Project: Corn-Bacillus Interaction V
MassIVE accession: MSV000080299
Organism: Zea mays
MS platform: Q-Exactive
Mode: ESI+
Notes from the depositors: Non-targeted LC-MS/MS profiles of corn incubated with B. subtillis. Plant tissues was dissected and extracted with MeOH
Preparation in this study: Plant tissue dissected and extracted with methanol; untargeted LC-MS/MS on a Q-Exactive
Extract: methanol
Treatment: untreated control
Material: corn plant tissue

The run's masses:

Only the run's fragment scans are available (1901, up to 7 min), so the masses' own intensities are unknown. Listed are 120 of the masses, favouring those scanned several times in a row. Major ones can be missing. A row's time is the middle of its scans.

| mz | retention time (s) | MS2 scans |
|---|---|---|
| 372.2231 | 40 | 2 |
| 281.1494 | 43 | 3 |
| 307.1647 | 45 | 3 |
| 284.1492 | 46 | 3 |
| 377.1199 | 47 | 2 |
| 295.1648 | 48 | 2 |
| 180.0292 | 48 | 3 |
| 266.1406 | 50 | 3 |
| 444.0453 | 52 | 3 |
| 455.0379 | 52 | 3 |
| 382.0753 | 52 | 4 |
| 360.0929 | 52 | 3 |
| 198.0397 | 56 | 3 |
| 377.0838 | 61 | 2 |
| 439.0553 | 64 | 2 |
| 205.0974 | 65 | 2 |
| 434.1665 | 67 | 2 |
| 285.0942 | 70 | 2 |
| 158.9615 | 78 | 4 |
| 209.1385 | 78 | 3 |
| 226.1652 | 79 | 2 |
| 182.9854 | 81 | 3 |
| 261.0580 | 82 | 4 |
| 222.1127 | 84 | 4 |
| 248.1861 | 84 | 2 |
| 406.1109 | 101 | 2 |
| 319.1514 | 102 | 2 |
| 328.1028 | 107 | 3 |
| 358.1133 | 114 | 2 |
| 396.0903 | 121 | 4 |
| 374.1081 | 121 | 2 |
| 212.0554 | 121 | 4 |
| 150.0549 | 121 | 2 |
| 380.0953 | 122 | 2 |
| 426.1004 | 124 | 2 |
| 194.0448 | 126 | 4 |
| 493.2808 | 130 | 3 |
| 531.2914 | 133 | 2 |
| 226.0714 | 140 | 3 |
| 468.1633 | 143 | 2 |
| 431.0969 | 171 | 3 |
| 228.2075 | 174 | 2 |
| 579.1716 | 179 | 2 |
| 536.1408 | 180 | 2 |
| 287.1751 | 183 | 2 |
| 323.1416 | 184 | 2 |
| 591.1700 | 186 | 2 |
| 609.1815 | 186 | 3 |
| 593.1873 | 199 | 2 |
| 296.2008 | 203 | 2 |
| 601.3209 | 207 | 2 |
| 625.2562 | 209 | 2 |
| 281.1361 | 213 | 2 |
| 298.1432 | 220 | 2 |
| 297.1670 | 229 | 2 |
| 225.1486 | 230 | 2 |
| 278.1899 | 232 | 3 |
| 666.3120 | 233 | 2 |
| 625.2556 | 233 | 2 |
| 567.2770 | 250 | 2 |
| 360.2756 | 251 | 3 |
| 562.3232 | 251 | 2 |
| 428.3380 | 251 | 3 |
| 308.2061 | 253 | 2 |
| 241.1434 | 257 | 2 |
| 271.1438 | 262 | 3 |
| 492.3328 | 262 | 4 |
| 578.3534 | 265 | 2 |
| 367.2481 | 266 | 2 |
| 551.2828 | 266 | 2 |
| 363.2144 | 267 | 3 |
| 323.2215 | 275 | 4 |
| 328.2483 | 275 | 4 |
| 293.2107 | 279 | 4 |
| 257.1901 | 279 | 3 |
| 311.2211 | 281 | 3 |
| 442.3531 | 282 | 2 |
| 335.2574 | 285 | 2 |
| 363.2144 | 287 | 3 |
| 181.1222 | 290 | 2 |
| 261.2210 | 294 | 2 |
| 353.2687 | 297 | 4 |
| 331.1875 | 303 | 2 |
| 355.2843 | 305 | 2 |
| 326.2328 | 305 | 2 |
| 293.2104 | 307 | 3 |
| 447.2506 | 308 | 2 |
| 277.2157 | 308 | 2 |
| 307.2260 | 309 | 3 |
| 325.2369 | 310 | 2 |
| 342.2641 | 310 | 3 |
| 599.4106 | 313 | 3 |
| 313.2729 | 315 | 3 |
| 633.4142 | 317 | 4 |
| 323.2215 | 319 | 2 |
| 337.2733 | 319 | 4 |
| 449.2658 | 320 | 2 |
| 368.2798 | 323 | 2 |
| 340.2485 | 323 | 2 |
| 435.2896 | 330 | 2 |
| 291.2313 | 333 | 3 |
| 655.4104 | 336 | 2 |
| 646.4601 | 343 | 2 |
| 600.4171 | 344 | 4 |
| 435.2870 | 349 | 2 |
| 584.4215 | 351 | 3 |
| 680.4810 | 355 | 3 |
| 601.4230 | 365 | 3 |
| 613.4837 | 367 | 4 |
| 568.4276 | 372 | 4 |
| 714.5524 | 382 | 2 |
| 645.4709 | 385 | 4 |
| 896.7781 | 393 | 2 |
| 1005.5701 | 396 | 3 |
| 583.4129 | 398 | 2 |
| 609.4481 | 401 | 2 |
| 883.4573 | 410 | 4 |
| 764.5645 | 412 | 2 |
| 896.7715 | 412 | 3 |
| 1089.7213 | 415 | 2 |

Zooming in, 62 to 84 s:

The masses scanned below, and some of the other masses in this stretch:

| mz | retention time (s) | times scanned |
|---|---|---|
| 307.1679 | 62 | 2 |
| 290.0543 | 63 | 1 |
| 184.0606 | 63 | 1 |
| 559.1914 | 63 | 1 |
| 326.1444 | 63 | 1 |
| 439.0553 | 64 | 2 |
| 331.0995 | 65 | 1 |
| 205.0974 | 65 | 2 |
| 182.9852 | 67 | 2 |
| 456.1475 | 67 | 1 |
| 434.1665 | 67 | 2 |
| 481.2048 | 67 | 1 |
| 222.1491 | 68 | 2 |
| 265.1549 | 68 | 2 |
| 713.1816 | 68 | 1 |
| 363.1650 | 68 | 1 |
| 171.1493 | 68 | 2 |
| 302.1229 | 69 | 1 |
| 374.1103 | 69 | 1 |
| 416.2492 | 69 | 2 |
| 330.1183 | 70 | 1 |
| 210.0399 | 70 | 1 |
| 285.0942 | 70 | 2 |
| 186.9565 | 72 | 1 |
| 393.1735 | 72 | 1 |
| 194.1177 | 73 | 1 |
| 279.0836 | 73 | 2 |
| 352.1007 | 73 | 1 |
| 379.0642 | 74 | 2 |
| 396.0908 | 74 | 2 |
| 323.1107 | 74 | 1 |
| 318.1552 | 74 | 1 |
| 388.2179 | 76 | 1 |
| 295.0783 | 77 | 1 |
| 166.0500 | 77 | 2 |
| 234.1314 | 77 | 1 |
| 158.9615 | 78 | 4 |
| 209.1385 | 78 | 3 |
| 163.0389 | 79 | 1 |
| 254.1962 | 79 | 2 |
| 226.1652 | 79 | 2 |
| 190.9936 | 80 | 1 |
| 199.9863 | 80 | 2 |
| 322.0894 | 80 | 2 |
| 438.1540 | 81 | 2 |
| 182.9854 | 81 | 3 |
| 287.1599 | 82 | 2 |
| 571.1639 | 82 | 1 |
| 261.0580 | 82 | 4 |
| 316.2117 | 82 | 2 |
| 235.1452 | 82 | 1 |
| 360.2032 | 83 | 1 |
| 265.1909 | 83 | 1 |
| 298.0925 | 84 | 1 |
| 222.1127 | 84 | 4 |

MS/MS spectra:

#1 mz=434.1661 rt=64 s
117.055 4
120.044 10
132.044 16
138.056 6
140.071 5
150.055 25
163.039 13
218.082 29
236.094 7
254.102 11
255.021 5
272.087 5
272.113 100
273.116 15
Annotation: Ion C18H28NO11+, likely [M+H]+ of C18H27NO11; structure open. (p = 0.98).
Fragment ions:
117.055 C5H9O3+
120.044 C7H6NO+
132.044 C8H6NO+
140.071 C7H10NO2+
150.055 C8H8NO2+
163.039 C9H7O3+
218.082 C12H12NO3+
254.102 C12H16NO5+ (C6H12O6 lost)
272.113 C12H18NO6+ (C6H10O5 lost)
Possible structures for C18H27NO11 [M+H]+ (probability):
O=C(O)c1ccccc1NCC(O)C(OC1OC(CO)C(O)C(O)C1O)C(O)CO (in silico): 0.11
O=C(O)c1ccccc1NCC(O)C(O)C(O)COC1OC(CO)C(O)C(O)C1O (in silico): 0.06
O=C(O)c1ccccc1NCC(O)C(O)C(CO)OC1OC(CO)C(O)C(O)C1O (in silico): 0.03
none of these: 0.80

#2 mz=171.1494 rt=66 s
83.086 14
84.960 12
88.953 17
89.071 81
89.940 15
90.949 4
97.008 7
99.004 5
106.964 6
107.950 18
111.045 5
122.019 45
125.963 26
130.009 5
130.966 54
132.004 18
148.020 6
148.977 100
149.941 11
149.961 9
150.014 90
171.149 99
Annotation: Ion formula probably C9H19N2O+. This scan alone may not settle the call. Much of the strong signal is not assigned to this ion.

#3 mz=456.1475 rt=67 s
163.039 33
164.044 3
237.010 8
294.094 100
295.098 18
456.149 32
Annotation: Elutes with scan 1, and the two masses fit one molecule, C18H27NO11, as [M+H]+ there and [M+Na]+ here. The ion is then C18H27NNaO11+.
Fragment ions:
163.039 C9H7O3+
294.094 C12H17NNaO6+ (C6H10O5 lost)
456.149 C18H27NNaO11+ (precursor)

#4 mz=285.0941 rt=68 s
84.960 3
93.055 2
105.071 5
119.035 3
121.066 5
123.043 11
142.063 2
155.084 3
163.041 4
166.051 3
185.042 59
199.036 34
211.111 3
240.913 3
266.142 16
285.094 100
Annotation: Ion C11H18NaO7+, likely [M+Na]+ of C11H18O7; structure open. (p = 0.86).
Fragment ions:
121.066 C8H9O+
123.043 C7H7O2+
185.042 C6H10NaO5+ (C5H8O2 lost)
285.094 C11H18NaO7+ (precursor)

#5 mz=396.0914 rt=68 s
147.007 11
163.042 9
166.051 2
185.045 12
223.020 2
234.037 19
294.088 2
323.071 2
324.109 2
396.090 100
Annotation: Ion C15H19NNaO10+, likely [M+Na]+ of C15H19NO10; structure open. This scan alone may not settle the call. (p = 0.76).
Fragment ions:
185.045 C8H9O5+
223.020 C8H8NaO6+ (C7H11NO4 lost)
234.037 C9H9NNaO5+ (C6H10O5 lost)
396.090 C15H19NNaO10+ (precursor)
Possible structures for C15H19NO10 [M+Na]+ (probability):
DIMBOA + O-Hex, COc1ccc2c(c1)OC(OC1OC(CO)C(O)C(O)C1O)C(=O)N2O: 0.35
COC(=O)CC(C=CC(=O)O)=C(C#N)OC1OC(CO)C(O)C(O)C1O: 0.05
none of these: 0.60

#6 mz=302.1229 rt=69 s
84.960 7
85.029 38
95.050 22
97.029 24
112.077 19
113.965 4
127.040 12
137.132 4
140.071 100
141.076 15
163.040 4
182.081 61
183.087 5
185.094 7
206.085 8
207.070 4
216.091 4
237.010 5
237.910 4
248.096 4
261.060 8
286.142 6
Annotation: Ion C13H20NO7+, likely [M+H]+ of C13H19NO7; structure open. (p = 0.81).
Fragment ions:
85.029 C4H5O2+
95.050 C6H7O+
97.029 C5H5O2+
137.132 C10H17+ (C3H3NO7 lost)
140.071 C7H10NO2+ (C6H10O5 lost)
182.081 C9H12NO3+ (C4H8O4 lost)
Possible structures for C13H19NO7 [M+H]+ (probability):
CCC1=C(C)C(=O)N(C2OC(CO)C(O)C(O)C2O)C1=O: 0.39
none of these: 0.61

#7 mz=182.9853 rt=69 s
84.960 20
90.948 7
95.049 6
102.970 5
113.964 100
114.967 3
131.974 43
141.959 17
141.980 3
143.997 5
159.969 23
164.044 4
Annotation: Reads as inorganic or metal-containing ion. (p = 0.80)

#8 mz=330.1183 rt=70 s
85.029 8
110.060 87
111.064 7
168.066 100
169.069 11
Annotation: Ion C14H20NO8+, likely [M+H]+ of C14H19NO8; structure open. (p = 1.00). Likely class: Organooxygen compounds.
Fragment ions:
85.029 C4H5O2+
110.060 C6H8NO+
168.066 C8H10NO3+ (C6H10O5 lost)
Possible structures for C14H19NO8 [M+H]+ (probability):
O=C(CO)Nc1ccccc1OC1OC(CO)C(O)C(O)C1O (in silico): 0.17
O=C(CO)Nc1ccc(OC2OC(CO)C(O)C(O)C2O)cc1 (in silico): 0.03
none of these: 0.80

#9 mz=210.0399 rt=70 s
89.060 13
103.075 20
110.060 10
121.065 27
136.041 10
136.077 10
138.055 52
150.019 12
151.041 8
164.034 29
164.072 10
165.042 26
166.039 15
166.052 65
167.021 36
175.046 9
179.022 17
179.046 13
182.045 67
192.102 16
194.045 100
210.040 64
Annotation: Ion formula probably C9H8NO5+.

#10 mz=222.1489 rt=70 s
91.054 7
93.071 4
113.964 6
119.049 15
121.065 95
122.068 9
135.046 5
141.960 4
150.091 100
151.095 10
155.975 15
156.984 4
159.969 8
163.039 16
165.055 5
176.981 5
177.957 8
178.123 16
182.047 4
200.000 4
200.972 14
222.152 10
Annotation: The ion is C13H20NO2+. (p = 1.00).
Fragment ions:
91.054 C7H7+ (C6H13NO2 lost)
93.071 C7H9+ (C6H11NO2 lost)
119.049 C8H7O+ (C5H13NO lost)
121.065 C8H9O+ (C5H11NO lost)
150.091 C9H12NO+ (C4H8O lost)
178.123 C11H16NO+ (C2H4O lost)

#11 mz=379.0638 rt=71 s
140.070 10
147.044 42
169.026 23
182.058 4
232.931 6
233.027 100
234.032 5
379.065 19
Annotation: Tentatively Coumaroyl + C6H9O8, O=C(C=Cc1ccc(O)cc1)OC(C(=O)O)C(O)C(O)C(O)C(=O)O (C15H16O10, [M+Na]+). (p = 0.65).
Fragment ions:
147.044 C9H7O2+
169.026 C9H6NaO2+
233.027 C6H10NaO8+ (C9H6O2 lost)
379.065 C15H16NaO10+ (precursor)
Possible structures for C15H16O10 [M+Na]+ (probability):
Coumaroyl + C6H9O8, O=C(C=Cc1ccc(O)cc1)OC(C(=O)O)C(O)C(O)C(O)C(=O)O: 0.65
none of these: 0.35

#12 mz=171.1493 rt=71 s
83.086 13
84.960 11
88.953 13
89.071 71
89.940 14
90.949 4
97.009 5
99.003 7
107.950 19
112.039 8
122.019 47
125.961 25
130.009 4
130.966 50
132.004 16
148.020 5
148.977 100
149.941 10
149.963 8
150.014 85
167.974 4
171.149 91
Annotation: Ion formula probably C9H19N2O+. This scan alone may not settle the call. Much of the strong signal is not assigned to this ion.

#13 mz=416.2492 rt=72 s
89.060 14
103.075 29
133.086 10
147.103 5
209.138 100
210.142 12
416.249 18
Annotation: Ion formula probably C17H38NO10+. This spectrum alone may not be enough to confirm it. (p = 0.71).
Fragment ions:
89.060 C4H9O2+
103.075 C5H11O2+
133.086 C6H13O3+
209.138 C9H21O5+
416.249 C17H38NO10+ (precursor)

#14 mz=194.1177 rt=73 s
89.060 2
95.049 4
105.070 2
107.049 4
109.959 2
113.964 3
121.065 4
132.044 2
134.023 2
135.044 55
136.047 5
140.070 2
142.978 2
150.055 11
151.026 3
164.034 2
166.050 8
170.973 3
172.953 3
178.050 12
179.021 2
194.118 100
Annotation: Ion C11H16NO2+, likely [M+H]+ of C11H15NO2; structure open. (p = 0.71).
Fragment ions:
95.049 C6H7O+ (C5H9NO lost)
107.049 C7H7O+ (C4H9NO lost)
121.065 C8H9O+ (C3H7NO lost)
135.044 C8H7O2+ (C3H9N lost)
150.055 C8H8NO2+ (C3H8 lost)
194.118 C11H16NO2+ (precursor)

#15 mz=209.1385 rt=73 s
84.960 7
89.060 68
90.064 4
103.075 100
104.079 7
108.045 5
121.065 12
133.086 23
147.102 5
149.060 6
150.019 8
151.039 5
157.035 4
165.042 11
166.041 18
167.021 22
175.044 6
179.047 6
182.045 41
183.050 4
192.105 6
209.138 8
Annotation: Tentatively COCCOCCOCCOCCO (C9H20O5, [M+H]+). (p = 0.50). Likely class: Organooxygen compounds.
Fragment ions:
89.060 C4H9O2+ (C5H12O3 lost)
103.075 C5H11O2+ (C4H10O3 lost)
121.065 C8H9O+
133.086 C6H13O3+ (C3H8O2 lost)
147.102 C7H15O3+ (C2H6O2 lost)
209.138 C9H21O5+ (precursor)
Possible structures for C9H20O5 [M+H]+ (probability):
COCCOCCOCCOCCO: 0.50
none of these: 0.50

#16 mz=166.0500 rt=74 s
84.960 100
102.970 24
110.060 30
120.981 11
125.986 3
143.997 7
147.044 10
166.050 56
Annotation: Ion formula probably C8H8NO3+. May be an in-source fragment. Much of the strong signal is not assigned to this ion.

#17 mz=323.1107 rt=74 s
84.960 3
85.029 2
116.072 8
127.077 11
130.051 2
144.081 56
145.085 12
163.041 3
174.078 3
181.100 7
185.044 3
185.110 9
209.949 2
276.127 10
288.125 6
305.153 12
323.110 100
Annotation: The ion is C14H20NaO7+. This ion alone may not settle the call.

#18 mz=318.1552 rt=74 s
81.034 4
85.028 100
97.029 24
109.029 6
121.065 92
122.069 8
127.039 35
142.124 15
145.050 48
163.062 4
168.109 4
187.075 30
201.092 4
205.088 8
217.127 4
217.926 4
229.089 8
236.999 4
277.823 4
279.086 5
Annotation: The ion is C14H24NO7+. (p = 1.00).
Fragment ions:
85.028 C4H5O2+
97.029 C5H5O2+
109.029 C6H5O2+
121.065 C8H9O+ (C6H15NO6 lost)
127.039 C6H7O3+ (C8H17NO4 lost)
145.050 C6H9O4+ (C8H15NO3 lost)
187.075 C12H11O2+

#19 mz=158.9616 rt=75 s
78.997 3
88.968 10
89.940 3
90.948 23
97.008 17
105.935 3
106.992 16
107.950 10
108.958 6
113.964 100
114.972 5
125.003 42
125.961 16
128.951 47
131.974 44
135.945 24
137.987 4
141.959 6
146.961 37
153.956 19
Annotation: Reads as salt cluster ion. (p = 0.80)

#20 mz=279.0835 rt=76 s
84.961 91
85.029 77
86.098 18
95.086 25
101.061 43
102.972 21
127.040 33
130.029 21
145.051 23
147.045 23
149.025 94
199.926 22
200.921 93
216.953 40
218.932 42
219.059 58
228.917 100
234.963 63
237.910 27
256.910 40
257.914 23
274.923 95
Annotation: Low-mass fragments fit 101.061 C5H9O2+, 95.086 C7H11+, 85.029 C4H5O2+. Formula: undetermined. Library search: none.

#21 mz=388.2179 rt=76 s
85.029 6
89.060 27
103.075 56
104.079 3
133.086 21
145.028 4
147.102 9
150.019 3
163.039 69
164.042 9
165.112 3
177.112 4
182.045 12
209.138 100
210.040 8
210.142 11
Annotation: Ion C15H34NO10+, likely [M+NH4]+ of C15H30O10; structure open. (p = 1.00).
Fragment ions:
85.029 C4H5O2+
89.060 C4H9O2+
103.075 C5H11O2+
133.086 C6H13O3+
145.028 C9H5O2+
147.102 C7H15O3+
163.039 C9H7O3+
177.112 C8H17O4+
182.045 C8H8NO4+
209.138 C9H21O5+ (C6H13NO5 lost)
Possible structures for C15H30O10 [M+NH4]+ (probability):
COCCOCCOCCOCCOC1OC(CO)C(O)C(O)C1O (in silico): 0.22
none of these: 0.78

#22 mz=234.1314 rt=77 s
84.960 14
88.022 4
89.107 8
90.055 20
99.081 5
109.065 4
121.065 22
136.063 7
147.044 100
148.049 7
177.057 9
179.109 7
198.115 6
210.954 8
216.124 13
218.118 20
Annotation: Low-mass fragments fit 89.107 C4H13N2+. Formula: undetermined. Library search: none.

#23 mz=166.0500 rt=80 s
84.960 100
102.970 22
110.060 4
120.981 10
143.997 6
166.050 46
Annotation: Reads as calcium adduct ion (CaC2H12N3O3+). (p = 0.59)

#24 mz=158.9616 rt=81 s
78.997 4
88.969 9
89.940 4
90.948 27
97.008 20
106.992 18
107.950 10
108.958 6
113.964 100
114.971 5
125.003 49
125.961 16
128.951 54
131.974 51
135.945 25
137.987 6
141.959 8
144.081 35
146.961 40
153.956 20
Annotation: Reads as salt cluster ion. (p = 0.80)

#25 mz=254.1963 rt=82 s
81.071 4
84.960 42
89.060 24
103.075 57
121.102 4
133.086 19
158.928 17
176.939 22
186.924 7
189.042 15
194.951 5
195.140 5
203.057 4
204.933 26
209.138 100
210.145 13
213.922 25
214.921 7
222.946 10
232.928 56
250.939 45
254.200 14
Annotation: Ion formula probably C11H28NO5+. This scan alone may not settle the call. Much of the strong signal is not assigned to this ion.

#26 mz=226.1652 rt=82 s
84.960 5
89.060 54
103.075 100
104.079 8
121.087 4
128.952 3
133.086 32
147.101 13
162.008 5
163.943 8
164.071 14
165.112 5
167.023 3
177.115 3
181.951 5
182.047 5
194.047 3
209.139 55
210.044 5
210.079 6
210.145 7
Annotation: Elutes with scan 15, and together they fit one molecule, C9H20O5, as [M+H]+ there and [M+NH4]+ here. [M+NH4]+ of C9H20O5, probably COCCOCCOCCOCCO. (p = 0.80). Likely class: Organooxygen compounds.
Fragment ions:
89.060 C4H9O2+
103.075 C5H11O2+ (piece *CCOCCOC)
133.086 C6H13O3+
147.101 C7H15O3+ (piece *CCOCCOCCOC)
165.112 C7H17O4+ (C2H7NO lost)
209.139 C9H21O5+ (NH3 lost)
Possible structures for C9H20O5 [M+NH4]+ (probability):
COCCOCCOCCOCCO: 0.80
none of these: 0.20

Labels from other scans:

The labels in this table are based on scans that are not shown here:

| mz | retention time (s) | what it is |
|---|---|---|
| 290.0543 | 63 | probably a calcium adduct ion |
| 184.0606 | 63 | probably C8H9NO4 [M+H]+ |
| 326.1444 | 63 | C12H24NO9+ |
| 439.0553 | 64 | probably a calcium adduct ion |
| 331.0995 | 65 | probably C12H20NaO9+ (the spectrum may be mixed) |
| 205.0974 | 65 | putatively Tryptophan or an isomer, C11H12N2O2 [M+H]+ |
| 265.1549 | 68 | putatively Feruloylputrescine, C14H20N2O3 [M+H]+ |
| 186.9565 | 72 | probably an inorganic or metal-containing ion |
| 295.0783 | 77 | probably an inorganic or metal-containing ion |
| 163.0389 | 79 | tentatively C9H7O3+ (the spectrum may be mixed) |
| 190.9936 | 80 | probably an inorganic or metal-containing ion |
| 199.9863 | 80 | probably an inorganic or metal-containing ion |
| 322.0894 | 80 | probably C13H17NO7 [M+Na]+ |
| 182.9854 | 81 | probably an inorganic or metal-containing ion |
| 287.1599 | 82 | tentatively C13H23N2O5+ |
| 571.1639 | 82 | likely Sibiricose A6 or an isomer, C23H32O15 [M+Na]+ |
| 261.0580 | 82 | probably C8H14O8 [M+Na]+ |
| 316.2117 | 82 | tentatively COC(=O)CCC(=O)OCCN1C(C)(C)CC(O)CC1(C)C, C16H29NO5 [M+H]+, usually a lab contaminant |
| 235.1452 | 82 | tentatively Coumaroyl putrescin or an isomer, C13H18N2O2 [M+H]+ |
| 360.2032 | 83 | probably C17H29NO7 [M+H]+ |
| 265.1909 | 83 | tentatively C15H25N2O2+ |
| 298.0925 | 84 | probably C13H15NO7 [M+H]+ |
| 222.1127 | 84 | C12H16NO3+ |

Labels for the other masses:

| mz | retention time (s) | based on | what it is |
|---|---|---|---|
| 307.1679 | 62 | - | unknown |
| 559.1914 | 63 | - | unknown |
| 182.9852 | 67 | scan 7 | probably an inorganic or metal-containing ion |
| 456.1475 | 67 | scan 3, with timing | probably [M+Na]+ of the molecule that gives 434.1665 (C18H27NO11) |
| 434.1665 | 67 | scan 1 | probably C18H27NO11 [M+H]+ |
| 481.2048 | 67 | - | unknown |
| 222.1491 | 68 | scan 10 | C13H20NO2+ |
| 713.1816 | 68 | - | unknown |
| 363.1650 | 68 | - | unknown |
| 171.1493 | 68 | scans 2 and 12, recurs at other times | tentatively C9H19N2O+ (the spectrum may be mixed) (perhaps background, or a peak's tail) |
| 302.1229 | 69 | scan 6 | probably C13H19NO7 [M+H]+ |
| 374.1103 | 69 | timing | probably [M+NH4]+ of the molecule that gives 379.0642 (tentatively Coumaroyl + C6H9O8) |
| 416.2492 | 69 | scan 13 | tentatively C17H38NO10+ |
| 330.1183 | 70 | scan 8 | probably C14H19NO8 [M+H]+ |
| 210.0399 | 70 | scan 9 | tentatively C9H8NO5+ |
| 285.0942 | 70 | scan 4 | probably C11H18O7 [M+Na]+ |
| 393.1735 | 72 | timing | probably [M+Na]+ of the molecule that gives 388.2179 (C15H30O10) |
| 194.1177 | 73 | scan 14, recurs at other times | probably C11H15NO2 [M+H]+ (perhaps background, or a peak's tail) |
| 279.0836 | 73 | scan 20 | unknown |
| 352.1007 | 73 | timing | probably [M+Na]+ of the molecule that gives 330.1183 (C14H19NO8) |
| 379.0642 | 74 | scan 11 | tentatively Coumaroyl + C6H9O8, C15H16O10 [M+Na]+ |
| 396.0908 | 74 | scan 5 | probably C15H19NO10 [M+Na]+ |
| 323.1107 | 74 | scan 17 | probably C14H20NaO7+ |
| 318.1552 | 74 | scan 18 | C14H24NO7+ |
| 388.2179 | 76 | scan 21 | probably C15H30O10 [M+NH4]+ |
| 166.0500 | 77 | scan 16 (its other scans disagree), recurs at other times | tentatively C8H8NO3+ (the spectrum may be mixed) (perhaps background, or a peak's tail) |
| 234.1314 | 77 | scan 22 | unknown |
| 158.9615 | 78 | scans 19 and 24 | probably a salt cluster ion |
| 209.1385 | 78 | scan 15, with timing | probably [M+H]+ of the molecule that gives 226.1652 (likely COCCOCCOCCOCCO), usually a lab contaminant |
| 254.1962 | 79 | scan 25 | tentatively C11H28NO5+ (the spectrum may be mixed) |
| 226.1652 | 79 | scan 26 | likely COCCOCCOCCOCCO, C9H20O5 [M+NH4]+, usually a lab contaminant |
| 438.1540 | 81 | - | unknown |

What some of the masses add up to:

- At 67 s, 2 masses probably come from one molecule, C18H27NO11: 434.1665 [M+H]+ and 456.1475 [M+Na]+.
- At 70 s, 2 masses probably come from one molecule, C14H19NO8: 330.1183 [M+H]+ and 352.1007 [M+Na]+.
- At 74 s, 2 masses probably come from one molecule, tentatively Coumaroyl + C6H9O8 (C15H16O10): 379.0642 [M+Na]+ and 374.1103 [M+NH4]+.
- At 76 s, 2 masses probably come from one molecule, C15H30O10: 388.2179 [M+NH4]+ and 393.1735 [M+Na]+.
- At 79 s, 2 masses probably come from one molecule, likely COCCOCCOCCOCCO (C9H20O5), usually a lab contaminant: 226.1652 [M+NH4]+ and 209.1385 [M+H]+.